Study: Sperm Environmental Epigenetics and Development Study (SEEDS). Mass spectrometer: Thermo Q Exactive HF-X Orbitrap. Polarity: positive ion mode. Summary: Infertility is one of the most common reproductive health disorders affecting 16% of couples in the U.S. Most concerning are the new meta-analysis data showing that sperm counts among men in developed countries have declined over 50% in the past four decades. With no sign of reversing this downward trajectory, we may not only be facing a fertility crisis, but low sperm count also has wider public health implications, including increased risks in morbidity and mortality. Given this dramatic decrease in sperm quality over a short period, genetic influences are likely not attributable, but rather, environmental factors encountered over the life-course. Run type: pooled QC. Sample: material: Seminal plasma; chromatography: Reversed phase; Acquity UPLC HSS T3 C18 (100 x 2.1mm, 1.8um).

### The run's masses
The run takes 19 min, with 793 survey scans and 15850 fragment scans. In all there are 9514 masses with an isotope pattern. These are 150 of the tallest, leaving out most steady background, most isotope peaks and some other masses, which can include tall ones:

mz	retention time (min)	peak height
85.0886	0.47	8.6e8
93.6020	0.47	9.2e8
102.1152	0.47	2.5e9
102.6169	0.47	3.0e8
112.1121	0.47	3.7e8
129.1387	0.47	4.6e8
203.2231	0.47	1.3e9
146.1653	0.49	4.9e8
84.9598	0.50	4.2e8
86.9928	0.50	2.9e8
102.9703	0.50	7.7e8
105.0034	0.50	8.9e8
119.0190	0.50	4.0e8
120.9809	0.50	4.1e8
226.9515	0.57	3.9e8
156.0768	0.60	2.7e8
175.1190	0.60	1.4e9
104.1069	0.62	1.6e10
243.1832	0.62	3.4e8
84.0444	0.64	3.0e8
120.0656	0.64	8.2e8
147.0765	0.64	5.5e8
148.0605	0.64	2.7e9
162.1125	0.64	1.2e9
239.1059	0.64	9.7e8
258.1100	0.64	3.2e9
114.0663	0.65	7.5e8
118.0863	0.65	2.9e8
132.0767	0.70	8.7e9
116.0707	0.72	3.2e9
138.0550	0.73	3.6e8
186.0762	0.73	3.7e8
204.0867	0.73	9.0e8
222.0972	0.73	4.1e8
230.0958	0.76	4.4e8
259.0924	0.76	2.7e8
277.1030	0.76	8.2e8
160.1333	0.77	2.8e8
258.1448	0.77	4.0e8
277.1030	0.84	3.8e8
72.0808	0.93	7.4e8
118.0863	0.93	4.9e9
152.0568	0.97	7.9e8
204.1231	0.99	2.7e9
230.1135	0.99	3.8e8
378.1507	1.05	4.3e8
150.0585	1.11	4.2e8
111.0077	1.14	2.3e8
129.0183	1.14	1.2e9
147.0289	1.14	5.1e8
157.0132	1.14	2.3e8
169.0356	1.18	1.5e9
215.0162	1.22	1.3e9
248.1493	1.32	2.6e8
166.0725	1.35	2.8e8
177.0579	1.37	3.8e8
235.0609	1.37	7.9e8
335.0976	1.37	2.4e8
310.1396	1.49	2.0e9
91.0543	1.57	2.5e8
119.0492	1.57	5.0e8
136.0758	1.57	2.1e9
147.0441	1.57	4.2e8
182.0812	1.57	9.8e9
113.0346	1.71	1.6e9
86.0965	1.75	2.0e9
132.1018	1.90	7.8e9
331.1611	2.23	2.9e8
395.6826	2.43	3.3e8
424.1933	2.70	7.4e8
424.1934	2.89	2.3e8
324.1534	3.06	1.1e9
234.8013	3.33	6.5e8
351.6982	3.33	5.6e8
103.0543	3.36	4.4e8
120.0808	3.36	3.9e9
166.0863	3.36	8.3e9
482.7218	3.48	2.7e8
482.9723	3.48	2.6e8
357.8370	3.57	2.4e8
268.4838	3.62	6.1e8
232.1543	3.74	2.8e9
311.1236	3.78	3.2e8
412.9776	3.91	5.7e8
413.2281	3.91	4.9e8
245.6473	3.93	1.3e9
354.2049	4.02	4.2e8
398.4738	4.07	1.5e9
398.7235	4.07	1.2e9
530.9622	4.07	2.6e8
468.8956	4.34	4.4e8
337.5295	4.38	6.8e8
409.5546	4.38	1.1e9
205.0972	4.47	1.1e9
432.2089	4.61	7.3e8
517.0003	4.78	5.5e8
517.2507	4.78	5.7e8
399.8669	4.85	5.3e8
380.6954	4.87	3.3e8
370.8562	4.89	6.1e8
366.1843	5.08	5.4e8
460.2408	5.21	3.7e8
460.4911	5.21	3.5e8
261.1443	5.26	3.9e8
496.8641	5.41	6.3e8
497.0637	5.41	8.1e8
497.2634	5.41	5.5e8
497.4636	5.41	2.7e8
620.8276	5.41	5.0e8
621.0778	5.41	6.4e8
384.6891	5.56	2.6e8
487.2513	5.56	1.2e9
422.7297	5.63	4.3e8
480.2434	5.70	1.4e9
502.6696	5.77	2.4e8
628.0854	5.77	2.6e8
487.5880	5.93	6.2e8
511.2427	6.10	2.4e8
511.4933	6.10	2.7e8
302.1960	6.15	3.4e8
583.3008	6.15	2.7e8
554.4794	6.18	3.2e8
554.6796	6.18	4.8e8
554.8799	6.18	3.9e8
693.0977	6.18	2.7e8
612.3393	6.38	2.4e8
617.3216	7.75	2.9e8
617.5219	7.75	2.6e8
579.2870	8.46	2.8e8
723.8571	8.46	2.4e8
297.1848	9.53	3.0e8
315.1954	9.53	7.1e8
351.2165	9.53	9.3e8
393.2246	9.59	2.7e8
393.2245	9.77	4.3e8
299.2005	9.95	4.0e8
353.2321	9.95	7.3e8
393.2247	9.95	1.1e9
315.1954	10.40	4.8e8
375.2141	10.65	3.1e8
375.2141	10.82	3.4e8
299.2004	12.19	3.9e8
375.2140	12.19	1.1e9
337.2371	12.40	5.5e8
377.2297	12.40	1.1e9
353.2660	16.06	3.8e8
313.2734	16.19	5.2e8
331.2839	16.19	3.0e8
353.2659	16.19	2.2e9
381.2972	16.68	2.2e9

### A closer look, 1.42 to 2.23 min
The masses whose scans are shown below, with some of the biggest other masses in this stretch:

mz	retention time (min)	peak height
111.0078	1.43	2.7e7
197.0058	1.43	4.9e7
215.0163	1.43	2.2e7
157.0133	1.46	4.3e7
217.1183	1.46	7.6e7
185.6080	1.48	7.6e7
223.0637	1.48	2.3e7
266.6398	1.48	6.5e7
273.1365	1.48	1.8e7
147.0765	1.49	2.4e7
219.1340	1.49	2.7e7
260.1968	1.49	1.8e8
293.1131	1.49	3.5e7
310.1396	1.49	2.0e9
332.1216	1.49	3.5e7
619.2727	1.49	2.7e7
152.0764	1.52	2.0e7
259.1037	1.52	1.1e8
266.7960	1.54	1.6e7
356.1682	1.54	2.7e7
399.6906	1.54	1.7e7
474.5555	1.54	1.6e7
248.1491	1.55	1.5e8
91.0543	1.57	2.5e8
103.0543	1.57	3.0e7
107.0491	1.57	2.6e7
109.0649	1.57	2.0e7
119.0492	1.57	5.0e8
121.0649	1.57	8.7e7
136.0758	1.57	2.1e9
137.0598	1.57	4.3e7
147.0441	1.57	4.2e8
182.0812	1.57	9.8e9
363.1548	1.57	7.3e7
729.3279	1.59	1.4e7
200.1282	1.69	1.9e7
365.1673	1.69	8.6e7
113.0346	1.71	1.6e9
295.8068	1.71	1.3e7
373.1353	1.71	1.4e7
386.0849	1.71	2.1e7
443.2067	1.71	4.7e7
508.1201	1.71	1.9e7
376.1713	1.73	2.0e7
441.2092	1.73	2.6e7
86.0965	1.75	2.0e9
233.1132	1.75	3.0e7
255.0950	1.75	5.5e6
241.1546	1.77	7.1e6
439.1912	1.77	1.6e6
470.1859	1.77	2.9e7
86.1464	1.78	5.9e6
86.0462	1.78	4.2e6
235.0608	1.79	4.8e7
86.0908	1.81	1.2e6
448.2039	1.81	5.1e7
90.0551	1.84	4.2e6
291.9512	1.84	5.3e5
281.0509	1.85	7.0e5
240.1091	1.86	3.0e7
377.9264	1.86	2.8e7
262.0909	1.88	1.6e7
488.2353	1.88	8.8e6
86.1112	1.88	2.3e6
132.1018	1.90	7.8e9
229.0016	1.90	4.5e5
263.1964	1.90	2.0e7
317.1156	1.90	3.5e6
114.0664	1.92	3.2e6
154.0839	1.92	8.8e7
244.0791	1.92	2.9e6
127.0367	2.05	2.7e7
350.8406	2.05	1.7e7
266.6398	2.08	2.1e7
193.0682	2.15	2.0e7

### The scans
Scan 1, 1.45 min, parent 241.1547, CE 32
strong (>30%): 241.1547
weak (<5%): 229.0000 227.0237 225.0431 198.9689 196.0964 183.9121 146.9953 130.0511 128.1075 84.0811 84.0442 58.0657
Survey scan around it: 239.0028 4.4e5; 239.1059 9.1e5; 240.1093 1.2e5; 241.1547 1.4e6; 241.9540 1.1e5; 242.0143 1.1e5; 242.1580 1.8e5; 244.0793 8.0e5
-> Ion formula probably C12H21N2O3+.
Fragment ions:
- 58.0657 = C3H8N+ loss of C9H13NO3
- 84.0442 = C4H6NO+ loss of C8H15NO2
- 84.0811 = C5H10N+ loss of C7H11NO3
- 128.1075 = C7H14NO+ loss of C5H7NO2
- 196.0964 = C10H14NO3+ loss of C2H7N
- 241.1547 = C12H21N2O3+ (precursor)

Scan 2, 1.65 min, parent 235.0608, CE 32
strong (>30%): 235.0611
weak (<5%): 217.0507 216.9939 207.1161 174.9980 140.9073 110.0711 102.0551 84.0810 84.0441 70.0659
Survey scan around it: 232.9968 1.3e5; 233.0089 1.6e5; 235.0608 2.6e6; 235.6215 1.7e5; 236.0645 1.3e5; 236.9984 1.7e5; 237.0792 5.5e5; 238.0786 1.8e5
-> Mass differences fit H2O to 217.0507. By mass alone: 110.0711 C5H8N3+, 102.0551 C4H8NO2+, 84.0810 C5H10N+, 84.0441 C4H6NO+. Commonly read as 110.0711 (histidine immonium), 84.0810 (lysine or pipecolate immonium), 84.0441 (glutamate or glutamine fragment), though other structures fit.

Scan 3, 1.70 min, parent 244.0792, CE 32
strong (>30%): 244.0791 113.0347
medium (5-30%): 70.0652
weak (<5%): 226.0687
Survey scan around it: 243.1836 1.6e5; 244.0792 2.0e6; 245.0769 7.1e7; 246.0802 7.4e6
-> Ion formula C8H15NNaO6+; adduct and structure open. A better scan would help confirm this. Some main peaks are unassigned, so the spectrum may be mixed.

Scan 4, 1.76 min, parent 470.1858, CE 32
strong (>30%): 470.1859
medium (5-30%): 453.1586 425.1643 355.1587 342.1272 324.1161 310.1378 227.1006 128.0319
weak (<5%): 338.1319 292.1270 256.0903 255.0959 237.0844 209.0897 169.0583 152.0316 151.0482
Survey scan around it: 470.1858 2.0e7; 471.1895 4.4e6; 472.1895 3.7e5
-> C17H29N5NaO9+; most likely C17H29N5O9 as [M+Na]+. No structure assigned.
Ranked candidates for C17H29N5O9 [M+Na]+:
- CC(C)C(NC(=O)C(N)CC(=O)O)C(=O)NC(CO)C(=O)NC(CCC(N)=O)C(=O)O (in silico) (0.14)
- not listed (0.86)
Fragment ions:
- 128.0319 = C3H7NNaO3+
- 151.0482 = C5H8N2NaO2+
- 152.0316 = C5H7NNaO3+
- 169.0583 = C5H10N2NaO3+
- 209.0897 = C8H14N2NaO3+
- 227.1006 = C8H16N2NaO4+
- 237.0844 = C9H14N2NaO4+
- 255.0959 = C9H16N2NaO5+
- 256.0903 = C8H15N3NaO5+
- 292.1270 = C12H19N3NaO4+ loss of C5H10N2O5
- 310.1378 = C12H21N3NaO5+ loss of C5H8N2O4
- 342.1272 = C12H21N3NaO7+ loss of C5H8N2O2
- 355.1587 = C13H24N4NaO6+ loss of C4H5NO3
- 425.1643 = C16H26N4NaO8+ loss of CH3NO
- 453.1586 = C17H26N4NaO9+ loss of NH3
- 470.1859 = C17H29N5NaO9+ (precursor)

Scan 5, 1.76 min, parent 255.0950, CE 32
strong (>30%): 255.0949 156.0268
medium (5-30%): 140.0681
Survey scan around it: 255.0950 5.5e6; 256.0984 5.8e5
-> Appears at about the same time as scan 4, whose fragments include this mass, so it may be a piece formed before the scan. Going by this scan only: Ion formula probably C9H16N2NaO5+.
Fragment ions:
- 140.0681 = C5H11NNaO2+ loss of C4H5NO3
- 156.0268 = C4H7NNaO4+ loss of C5H9NO
- 255.0949 = C9H16N2NaO5+ (precursor)

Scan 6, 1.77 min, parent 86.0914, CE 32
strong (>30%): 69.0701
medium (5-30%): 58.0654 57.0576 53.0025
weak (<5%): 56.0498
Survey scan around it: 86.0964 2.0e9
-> No confident match or formula. The spectrum may be mixed.

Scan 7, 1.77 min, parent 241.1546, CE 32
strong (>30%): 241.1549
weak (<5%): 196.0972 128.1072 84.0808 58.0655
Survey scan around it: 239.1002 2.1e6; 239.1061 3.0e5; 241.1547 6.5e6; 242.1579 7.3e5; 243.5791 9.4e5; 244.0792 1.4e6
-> Ion formula C12H21N2O3+; adduct and structure open.
Fragment ions:
- 58.0655 = C3H8N+ loss of C9H13NO3
- 84.0808 = C5H10N+ loss of C7H11NO3
- 128.1072 = C7H14NO+ loss of C5H7NO2
- 196.0972 = C10H14NO3+ loss of C2H7N
- 241.1549 = C12H21N2O3+ (precursor)

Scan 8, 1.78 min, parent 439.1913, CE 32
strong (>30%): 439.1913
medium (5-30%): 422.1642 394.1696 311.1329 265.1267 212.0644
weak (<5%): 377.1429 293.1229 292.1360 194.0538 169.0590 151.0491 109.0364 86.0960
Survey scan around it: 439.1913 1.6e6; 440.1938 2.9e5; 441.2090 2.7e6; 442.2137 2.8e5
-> C16H28N6NaO7+; most likely C16H28N6O7 as [M+Na]+. No structure assigned. Class: Polypeptides. This ion alone may not settle the call.
Fragment ions:
- 86.0960 = C5H12N+
- 109.0364 = C3H6N2NaO+
- 169.0590 = C5H10N2NaO3+
- 194.0538 = C6H9N3NaO3+
- 212.0644 = C6H11N3NaO4+
- 293.1229 = C11H18N4NaO4+ loss of C5H10N2O3
- 311.1329 = C11H20N4NaO5+ loss of C5H8N2O2
- 377.1429 = C15H22N4NaO6+ loss of CH6N2O
- 394.1696 = C15H25N5NaO6+ loss of CH3NO
- 422.1642 = C16H25N5NaO7+ loss of NH3
- 439.1913 = C16H28N6NaO7+ (precursor)

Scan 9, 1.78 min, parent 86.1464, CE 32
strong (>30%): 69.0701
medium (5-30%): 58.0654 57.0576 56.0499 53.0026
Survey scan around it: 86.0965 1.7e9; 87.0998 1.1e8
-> No confident match or formula. The spectrum may be mixed.

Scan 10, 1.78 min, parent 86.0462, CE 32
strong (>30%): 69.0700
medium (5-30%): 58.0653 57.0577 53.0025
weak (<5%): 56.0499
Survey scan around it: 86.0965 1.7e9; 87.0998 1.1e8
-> No annotation. The spectrum may be mixed.

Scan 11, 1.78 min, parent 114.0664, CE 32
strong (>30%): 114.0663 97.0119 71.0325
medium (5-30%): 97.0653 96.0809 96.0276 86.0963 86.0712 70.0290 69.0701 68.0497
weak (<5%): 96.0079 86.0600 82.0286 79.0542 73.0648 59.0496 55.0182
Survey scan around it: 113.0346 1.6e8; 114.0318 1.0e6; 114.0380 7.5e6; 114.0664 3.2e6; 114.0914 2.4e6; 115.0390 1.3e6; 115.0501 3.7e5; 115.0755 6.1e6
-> Ion formula C4H8N3O+; adduct and structure open. A better scan would help confirm this. The spectrum may be mixed.

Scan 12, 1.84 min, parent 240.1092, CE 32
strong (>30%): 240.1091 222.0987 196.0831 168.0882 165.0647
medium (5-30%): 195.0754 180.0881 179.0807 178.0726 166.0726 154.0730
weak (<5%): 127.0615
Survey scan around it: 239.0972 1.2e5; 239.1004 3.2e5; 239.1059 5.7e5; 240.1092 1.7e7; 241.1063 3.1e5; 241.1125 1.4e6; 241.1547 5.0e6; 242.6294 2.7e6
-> Level 2: Dihydrobiopterin | C9H13N5O3 | [M+H]+ | CC(O)C(O)C1=Nc2c([nH]c(N)nc2=O)NC1.
Fragment ions:
- 127.0615 = C4H7N4O+ loss of C5H7NO2
- 154.0730 = C5H8N5O+ loss of C4H6O2
- 165.0647 = C6H7N5O+•
- 166.0726 = C6H8N5O+ (piece *C1=Nc2c([nH]c(N)nc2=O)NC1)
- 168.0882 = C6H10N5O+ loss of C3H4O2
- 178.0726 = C7H8N5O+ loss of C2H6O2
- 180.0881 = C7H10N5O+ loss of C2H4O2
- 196.0831 = C7H10N5O2+ loss of C2H4O
- 222.0987 = C9H12N5O2+ loss of H2O
- 240.1091 = C9H14N5O3+ (precursor)

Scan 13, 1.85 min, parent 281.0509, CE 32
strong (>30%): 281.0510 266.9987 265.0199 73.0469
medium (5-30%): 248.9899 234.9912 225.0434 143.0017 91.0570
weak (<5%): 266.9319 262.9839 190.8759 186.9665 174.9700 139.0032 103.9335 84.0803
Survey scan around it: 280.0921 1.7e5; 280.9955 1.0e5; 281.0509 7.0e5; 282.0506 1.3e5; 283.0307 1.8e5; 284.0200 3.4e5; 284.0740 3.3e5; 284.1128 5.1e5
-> Likely siloxane background ion.

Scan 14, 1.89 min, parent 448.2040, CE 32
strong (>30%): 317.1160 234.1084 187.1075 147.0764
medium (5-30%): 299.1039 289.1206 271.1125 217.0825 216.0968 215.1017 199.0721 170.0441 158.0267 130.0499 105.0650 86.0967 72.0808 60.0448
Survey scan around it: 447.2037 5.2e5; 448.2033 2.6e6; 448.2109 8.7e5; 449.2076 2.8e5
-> C17H30N5O9+; most likely C17H29N5O9 as [M+H]+. No structure assigned.
Ranked candidates for C17H29N5O9 [M+H]+:
- CC(C)C(NC(=O)C(N)CC(=O)O)C(=O)NC(CO)C(=O)NC(CCC(N)=O)C(=O)O (in silico) (0.21)
- not listed (0.79)
Fragment ions:
- 60.0448 = C2H6NO+
- 72.0808 = C4H10N+
- 86.0967 = C5H12N+
- 130.0499 = C5H8NO3+
- 147.0764 = C5H11N2O3+
- 170.0441 = C7H8NO4+
- 187.1075 = C8H15N2O3+
- 199.0721 = C8H11N2O4+
- 215.1017 = C7H13N5O3+•
- 217.0825 = C8H13N2O5+
- 234.1084 = C8H16N3O5+
- 299.1039 = C16H15N2O4+

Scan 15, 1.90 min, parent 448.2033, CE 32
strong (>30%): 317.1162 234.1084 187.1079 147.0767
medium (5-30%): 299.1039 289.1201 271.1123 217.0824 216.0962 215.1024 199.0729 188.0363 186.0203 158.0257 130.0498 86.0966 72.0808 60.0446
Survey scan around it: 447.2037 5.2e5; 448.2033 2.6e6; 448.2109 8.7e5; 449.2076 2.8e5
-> C17H30N5O9+; most likely C17H29N5O9 as [M+H]+. No structure assigned.
Ranked candidates for C17H29N5O9 [M+H]+:
- CC(C)C(NC(=O)C(N)CC(=O)O)C(=O)NC(CO)C(=O)NC(CCC(N)=O)C(=O)O (in silico) (0.21)
- not listed (0.79)
Fragment ions:
- 60.0446 = C2H6NO+
- 72.0808 = C4H10N+
- 86.0966 = C5H12N+
- 130.0498 = C5H8NO3+
- 147.0767 = C5H11N2O3+
- 187.1079 = C8H15N2O3+
- 215.1024 = C9H15N2O4+
- 217.0824 = C8H13N2O5+
- 234.1084 = C8H16N3O5+
- 299.1039 = C16H15N2O4+

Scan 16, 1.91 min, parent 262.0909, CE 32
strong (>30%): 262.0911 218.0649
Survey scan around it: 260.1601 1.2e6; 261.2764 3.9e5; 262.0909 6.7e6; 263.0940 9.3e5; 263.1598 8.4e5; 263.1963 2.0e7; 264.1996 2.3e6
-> Appears at about the same time as scan 12, and the two masses fit one molecule, C9H13N5O3, as [M+H]+ there and [M+Na]+ here. [M+Na]+ of C9H13N5O3, probably Dihydrobiopterin, CC(O)C(O)C1=Nc2c([nH]c(N)nc2=O)NC1. Class: Pteridines and derivatives. This ion alone may not settle the call.
Fragment ions:
- 218.0649 = C7H9N5NaO2+ loss of C2H4O
- 262.0911 = C9H13N5NaO3+ (precursor)

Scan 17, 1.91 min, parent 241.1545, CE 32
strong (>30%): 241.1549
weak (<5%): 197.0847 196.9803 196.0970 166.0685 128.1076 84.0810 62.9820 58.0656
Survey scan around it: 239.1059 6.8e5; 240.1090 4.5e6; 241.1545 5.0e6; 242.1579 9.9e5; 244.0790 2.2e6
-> Ion formula C12H21N2O3+; adduct and structure open. A better scan would help confirm this.
Fragment ions:
- 58.0656 = C3H8N+ loss of C9H13NO3
- 84.0810 = C5H10N+ loss of C7H11NO3
- 128.1076 = C7H14NO+ loss of C5H7NO2
- 196.0970 = C10H14NO3+ loss of C2H7N
- 241.1549 = C12H21N2O3+ (precursor)

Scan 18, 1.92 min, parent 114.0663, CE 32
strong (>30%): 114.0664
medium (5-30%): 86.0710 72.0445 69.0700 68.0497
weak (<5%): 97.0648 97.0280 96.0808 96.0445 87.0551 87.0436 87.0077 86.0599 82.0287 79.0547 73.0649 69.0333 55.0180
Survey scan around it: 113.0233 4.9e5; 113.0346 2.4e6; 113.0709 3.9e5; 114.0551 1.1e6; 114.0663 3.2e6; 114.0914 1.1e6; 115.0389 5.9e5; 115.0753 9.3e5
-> Likely Creatinine, CN1CC(=O)NC1=N or a close isomer (C4H7N3O, [M+H]+).

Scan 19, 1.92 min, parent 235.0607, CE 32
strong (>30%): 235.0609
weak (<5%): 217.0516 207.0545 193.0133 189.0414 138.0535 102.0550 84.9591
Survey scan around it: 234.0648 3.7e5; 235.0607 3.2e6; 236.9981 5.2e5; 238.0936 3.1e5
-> Likely iron adduct ion: FeC6H17N3O3+. A better scan would help confirm this.

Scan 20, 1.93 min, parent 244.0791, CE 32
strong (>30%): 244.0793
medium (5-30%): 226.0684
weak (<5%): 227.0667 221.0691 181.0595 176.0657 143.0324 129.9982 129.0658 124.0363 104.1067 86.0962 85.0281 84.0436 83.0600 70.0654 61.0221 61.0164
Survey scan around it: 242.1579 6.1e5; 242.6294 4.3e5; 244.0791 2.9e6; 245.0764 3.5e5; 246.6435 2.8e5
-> [M+Na]+ of C8H15NO6; a weak lead is N-acetylglucosamine, CC(=O)NC1C(O)OC(CO)C(O)C1O or something close to it.
Ranked candidates for C8H15NO6 [M+Na]+:
- N-acetylglucosamine, CC(=O)NC1C(O)OC(CO)C(O)C1O (0.32)
- N-Acetyl-D-Mannosamine, CC(=O)NC(C=O)C(O)C(O)C(O)CO (0.08)
- CN(C=O)C1C(O)OC(CO)C(O)C1O (0.04)
- not listed (0.56)
Fragment ions:
- 70.0654 = C4H8N+ loss of C4H7NaO6
- 84.0436 = C4H6NO+ loss of C4H9NaO5
- 85.0281 = C4H5O2+ loss of C4H10NNaO4
- 86.0962 = C5H12N+ loss of C3H3NaO6
- 104.1067 = C5H14NO+ loss of C3HNaO5
- 124.0363 = C4H7NNaO2+ loss of C4H8O4
- 143.0324 = C4H8NaO4+ loss of C4H7NO2
- 226.0684 = C8H13NNaO5+ loss of H2O
- 244.0793 = C8H15NNaO6+ (precursor)

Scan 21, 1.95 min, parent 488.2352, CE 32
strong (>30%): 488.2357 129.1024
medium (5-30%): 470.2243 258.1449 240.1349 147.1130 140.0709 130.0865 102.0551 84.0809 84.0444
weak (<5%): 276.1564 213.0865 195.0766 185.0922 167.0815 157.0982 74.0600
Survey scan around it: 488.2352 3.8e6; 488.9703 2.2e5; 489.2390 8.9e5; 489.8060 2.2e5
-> C20H34N5O9+; most likely C20H33N5O9 as [M+H]+. No structure assigned.
Ranked candidates:
- CC(O)C(NC(=O)C1CCC(=O)N1)C(=O)NC(CCC(=O)O)C(=O)NC(CCCCN)C(=O)O as [M+H]+ (in silico) (0.09)
- CC(O)C(NC(=O)C(N)CCC(=O)O)C(=O)NC(CCC(=O)O)C(=O)NC(CCCCN)C(=O)O as [M+H-H2O]+ (in silico) (0.04)
- not listed (0.87)
Fragment ions:
- 74.0600 = C3H8NO+
- 84.0444 = C4H6NO+
- 84.0809 = C5H10N+
- 102.0551 = C4H8NO2+
- 129.1024 = C6H13N2O+
- 130.0865 = C6H12NO2+
- 140.0709 = C7H10NO2+
- 147.1130 = C6H15N2O2+
- 157.0982 = C7H13N2O2+
- 167.0815 = C8H11N2O2+
- 185.0922 = C8H13N2O3+
- 195.0766 = C9H11N2O3+
- 213.0865 = C9H13N2O4+
- 240.1349 = C11H18N3O3+
- 258.1449 = C11H20N3O4+
- 276.1564 = C11H22N3O5+
- 470.2243 = C20H32N5O8+ loss of H2O
- 488.2357 = C20H34N5O9+ (precursor)

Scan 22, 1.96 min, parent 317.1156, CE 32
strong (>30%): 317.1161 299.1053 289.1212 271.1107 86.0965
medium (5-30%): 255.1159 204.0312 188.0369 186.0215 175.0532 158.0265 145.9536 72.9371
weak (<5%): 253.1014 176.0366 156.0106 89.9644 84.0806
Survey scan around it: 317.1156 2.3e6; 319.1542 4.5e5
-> Likely iron adduct ion: FeC12H25N2O4+.

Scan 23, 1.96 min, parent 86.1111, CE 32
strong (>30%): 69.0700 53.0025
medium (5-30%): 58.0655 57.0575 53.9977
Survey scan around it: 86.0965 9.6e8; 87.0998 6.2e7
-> Unknown. The spectrum may be mixed.

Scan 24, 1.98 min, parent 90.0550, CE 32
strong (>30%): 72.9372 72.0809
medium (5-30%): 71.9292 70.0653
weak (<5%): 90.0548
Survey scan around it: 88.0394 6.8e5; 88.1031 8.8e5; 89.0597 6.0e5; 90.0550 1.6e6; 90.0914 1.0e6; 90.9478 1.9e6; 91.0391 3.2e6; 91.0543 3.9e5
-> Ion formula probably C3H8NO2+. A better scan would help confirm this. Some main peaks are unassigned, so the spectrum may be mixed.

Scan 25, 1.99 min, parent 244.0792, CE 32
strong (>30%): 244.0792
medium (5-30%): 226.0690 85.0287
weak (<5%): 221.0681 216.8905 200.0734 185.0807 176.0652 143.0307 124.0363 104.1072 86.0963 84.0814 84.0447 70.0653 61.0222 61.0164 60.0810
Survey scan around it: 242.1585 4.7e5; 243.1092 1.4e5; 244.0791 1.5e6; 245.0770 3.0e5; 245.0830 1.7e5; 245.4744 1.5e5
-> [M+Na]+ of C8H15NO6; a weak lead is N-acetylglucosamine, CC(=O)NC1C(O)OC(CO)C(O)C1O or something close to it. Class: Organooxygen compounds.
Ranked candidates for C8H15NO6 [M+Na]+:
- N-acetylglucosamine, CC(=O)NC1C(O)OC(CO)C(O)C1O (0.24)
- N-Acetyl-D-Mannosamine, CC(=O)NC(C=O)C(O)C(O)C(O)CO (0.07)
- 2-ethanimidoyl-6-(hydroxymethyl)oxane-2,3,4,5-tetrol, CC(=N)C1(O)OC(CO)C(O)C(O)C1O (0.04)
- CN(C=O)C1C(O)OC(CO)C(O)C1O (0.04)
- not listed (0.61)
Fragment ions:
- 60.0810 = C3H10N+ loss of C5H5NaO6
- 70.0653 = C4H8N+ loss of C4H7NaO6
- 84.0447 = C4H6NO+ loss of C4H9NaO5
- 84.0814 = C5H10N+ loss of C3H5NaO6
- 85.0287 = C4H5O2+ loss of C4H10NNaO4
- 86.0963 = C5H12N+ loss of C3H3NaO6
- 104.1072 = C5H14NO+ loss of C3HNaO5
- 124.0363 = C4H7NNaO2+ loss of C4H8O4
- 143.0307 = C4H8NaO4+ loss of C4H7NO2
- 226.0690 = C8H13NNaO5+ loss of H2O
- 244.0792 = C8H15NNaO6+ (precursor)

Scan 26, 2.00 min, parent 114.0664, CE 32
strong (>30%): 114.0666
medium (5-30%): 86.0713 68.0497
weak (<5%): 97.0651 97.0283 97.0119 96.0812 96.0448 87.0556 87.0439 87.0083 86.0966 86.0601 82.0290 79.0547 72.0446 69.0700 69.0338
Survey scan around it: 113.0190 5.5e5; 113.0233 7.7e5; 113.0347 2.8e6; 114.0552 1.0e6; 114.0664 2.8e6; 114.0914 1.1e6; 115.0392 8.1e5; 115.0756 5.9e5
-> Likely Creatinine, CN1CC(=O)NC1=N or a close isomer (C4H7N3O, [M+H]+).

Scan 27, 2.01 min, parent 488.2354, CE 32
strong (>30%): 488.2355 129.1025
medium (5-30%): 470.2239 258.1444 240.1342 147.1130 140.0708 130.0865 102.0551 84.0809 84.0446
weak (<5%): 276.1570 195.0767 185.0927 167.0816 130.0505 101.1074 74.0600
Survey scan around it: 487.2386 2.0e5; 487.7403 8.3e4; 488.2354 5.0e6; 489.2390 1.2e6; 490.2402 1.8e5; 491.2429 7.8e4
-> C20H34N5O9+; most likely C20H33N5O9 as [M+H]+. No structure assigned.
Ranked candidates:
- CC(O)C(NC(=O)C1CCC(=O)N1)C(=O)NC(CCC(=O)O)C(=O)NC(CCCCN)C(=O)O as [M+H]+ (in silico) (0.09)
- CC(O)C(NC(=O)C(N)CCC(=O)O)C(=O)NC(CCC(=O)O)C(=O)NC(CCCCN)C(=O)O as [M+H-H2O]+ (in silico) (0.04)
- not listed (0.87)
Fragment ions:
- 74.0600 = C3H8NO+
- 84.0446 = C4H6NO+
- 84.0809 = C5H10N+
- 101.1074 = C5H13N2+
- 102.0551 = C4H8NO2+
- 129.1025 = C6H13N2O+
- 130.0505 = C5H8NO3+
- 130.0865 = C6H12NO2+
- 140.0708 = C7H10NO2+
- 147.1130 = C6H15N2O2+
- 167.0816 = C8H11N2O2+
- 185.0927 = C8H13N2O3+
- 195.0767 = C9H11N2O3+
- 240.1342 = C11H18N3O3+
- 258.1444 = C11H20N3O4+
- 470.2239 = C20H32N5O8+ loss of H2O
- 488.2355 = C20H34N5O9+ (precursor)

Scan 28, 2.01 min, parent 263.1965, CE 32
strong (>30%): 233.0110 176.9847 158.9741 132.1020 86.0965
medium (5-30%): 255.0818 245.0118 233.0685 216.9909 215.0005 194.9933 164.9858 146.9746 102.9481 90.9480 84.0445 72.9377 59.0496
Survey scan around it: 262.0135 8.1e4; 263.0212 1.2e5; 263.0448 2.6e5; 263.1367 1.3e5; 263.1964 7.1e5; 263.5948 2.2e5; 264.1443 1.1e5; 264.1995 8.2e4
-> Ion formula C12H27N2O4+; adduct and structure open. Some main peaks are unassigned, so the spectrum may be mixed. The spectrum may be mixed.

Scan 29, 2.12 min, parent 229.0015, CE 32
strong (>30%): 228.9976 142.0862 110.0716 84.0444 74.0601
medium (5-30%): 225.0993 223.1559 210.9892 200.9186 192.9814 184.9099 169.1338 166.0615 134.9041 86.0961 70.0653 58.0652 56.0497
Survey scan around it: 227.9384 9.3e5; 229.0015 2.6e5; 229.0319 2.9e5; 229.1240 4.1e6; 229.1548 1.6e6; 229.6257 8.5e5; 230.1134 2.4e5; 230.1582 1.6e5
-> Not annotated. The spectrum may be mixed.

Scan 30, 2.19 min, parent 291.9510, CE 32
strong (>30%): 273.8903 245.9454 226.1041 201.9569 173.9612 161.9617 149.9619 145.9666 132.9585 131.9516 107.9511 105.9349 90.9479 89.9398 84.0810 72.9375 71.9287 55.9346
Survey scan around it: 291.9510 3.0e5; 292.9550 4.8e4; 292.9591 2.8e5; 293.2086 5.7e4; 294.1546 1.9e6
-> Likely inorganic or metal-containing ion.

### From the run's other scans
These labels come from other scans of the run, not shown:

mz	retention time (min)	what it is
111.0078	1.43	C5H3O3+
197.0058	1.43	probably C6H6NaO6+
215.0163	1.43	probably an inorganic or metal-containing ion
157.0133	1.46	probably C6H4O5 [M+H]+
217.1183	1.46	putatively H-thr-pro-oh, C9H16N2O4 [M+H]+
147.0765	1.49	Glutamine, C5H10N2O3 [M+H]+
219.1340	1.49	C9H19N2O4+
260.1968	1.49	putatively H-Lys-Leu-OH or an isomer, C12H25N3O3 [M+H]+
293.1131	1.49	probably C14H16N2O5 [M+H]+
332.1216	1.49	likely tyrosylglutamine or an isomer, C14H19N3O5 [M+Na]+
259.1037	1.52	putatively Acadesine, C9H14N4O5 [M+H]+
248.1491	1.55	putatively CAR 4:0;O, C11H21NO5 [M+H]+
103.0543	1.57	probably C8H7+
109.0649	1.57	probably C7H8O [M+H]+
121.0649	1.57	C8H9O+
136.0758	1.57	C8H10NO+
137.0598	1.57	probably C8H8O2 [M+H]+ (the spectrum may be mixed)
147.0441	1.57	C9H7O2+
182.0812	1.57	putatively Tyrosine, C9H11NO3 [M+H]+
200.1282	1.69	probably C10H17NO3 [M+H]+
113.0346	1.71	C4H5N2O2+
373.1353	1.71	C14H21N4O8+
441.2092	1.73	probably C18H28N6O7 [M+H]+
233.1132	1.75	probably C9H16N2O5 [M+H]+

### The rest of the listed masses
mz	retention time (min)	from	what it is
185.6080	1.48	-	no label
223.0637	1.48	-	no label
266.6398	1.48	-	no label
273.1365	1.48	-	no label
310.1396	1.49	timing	probably [M+H]+ of the molecule that gives 332.1216 (likely tyrosylglutamine or an isomer)
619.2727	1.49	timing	probably [2M+H]+ of the molecule that gives 332.1216 (likely tyrosylglutamine or an isomer)
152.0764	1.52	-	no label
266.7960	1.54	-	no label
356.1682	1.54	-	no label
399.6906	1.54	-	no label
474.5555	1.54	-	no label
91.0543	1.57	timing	probably [M+H-H2O]+ of the molecule that gives 109.0649 (C7H8O)
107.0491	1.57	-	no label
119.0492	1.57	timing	probably [M+H-H2O]+ of the molecule that gives 137.0598 (C8H8O2)
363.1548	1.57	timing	probably [2M+H]+ of the molecule that gives 182.0812 (putatively Tyrosine)
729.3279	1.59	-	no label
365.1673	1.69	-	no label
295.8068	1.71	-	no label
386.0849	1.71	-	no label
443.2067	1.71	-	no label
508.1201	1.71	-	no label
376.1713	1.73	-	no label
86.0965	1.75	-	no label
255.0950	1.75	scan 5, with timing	C9H16N2NaO5+, probably an in-source fragment of the molecule that gives 470.1859 (C17H29N5O9)
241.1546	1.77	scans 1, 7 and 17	tentatively C12H21N2O3+
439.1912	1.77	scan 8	probably C16H28N6O7 [M+Na]+
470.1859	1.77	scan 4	probably C17H29N5O9 [M+Na]+
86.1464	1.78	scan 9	no label
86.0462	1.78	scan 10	no label
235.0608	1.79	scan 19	probably an iron adduct ion
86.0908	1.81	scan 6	no label
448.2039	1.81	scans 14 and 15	probably C17H29N5O9 [M+H]+
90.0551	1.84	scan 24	tentatively C3H8NO2+ (the spectrum may be mixed)
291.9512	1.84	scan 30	probably an inorganic or metal-containing ion
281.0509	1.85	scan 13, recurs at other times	probably a siloxane background ion (perhaps background, or a peak's tail)
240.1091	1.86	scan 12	putatively Dihydrobiopterin, C9H13N5O3 [M+H]+
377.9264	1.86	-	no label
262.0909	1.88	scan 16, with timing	probably [M+Na]+ of the molecule that gives 240.1091 (putatively Dihydrobiopterin)
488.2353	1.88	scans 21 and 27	probably C20H33N5O9 [M+H]+
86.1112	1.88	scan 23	no label
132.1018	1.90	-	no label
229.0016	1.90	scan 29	no label
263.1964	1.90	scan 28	probably C12H27N2O4+ (the spectrum may be mixed)
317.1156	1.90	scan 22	probably an iron adduct ion
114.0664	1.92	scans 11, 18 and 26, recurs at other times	likely Creatinine or an isomer, C4H7N3O [M+H]+ (perhaps background, or a peak's tail)
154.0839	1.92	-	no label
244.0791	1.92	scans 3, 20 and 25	tentatively N-acetylglucosamine or an isomer, C8H15NO6 [M+Na]+
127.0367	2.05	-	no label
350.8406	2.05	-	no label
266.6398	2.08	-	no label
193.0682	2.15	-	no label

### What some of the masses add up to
- At 1.49 min, 3 masses probably come from one molecule, likely tyrosylglutamine or an isomer (C14H19N3O5): 332.1216 [M+Na]+, 310.1396 [M+H]+ and 619.2727 [2M+H]+.
- At 1.57 min, 2 masses probably come from one molecule, putatively Tyrosine (C9H11NO3): 182.0812 [M+H]+ and 363.1548 [2M+H]+.
- At 1.57 min, 2 masses probably come from one molecule, C8H8O2: 137.0598 [M+H]+ and 119.0492 [M+H-H2O]+.
- At 1.57 min, 2 masses probably come from one molecule, C7H8O: 109.0649 [M+H]+ and 91.0543 [M+H-H2O]+.
- At 1.77 min, 2 masses probably come from one molecule, C17H29N5O9: 470.1859 [M+Na]+ and 255.0950 fragment.
- At 1.86 min, 2 masses probably come from one molecule, putatively Dihydrobiopterin (C9H13N5O3): 240.1091 [M+H]+ and 262.0909 [M+Na]+.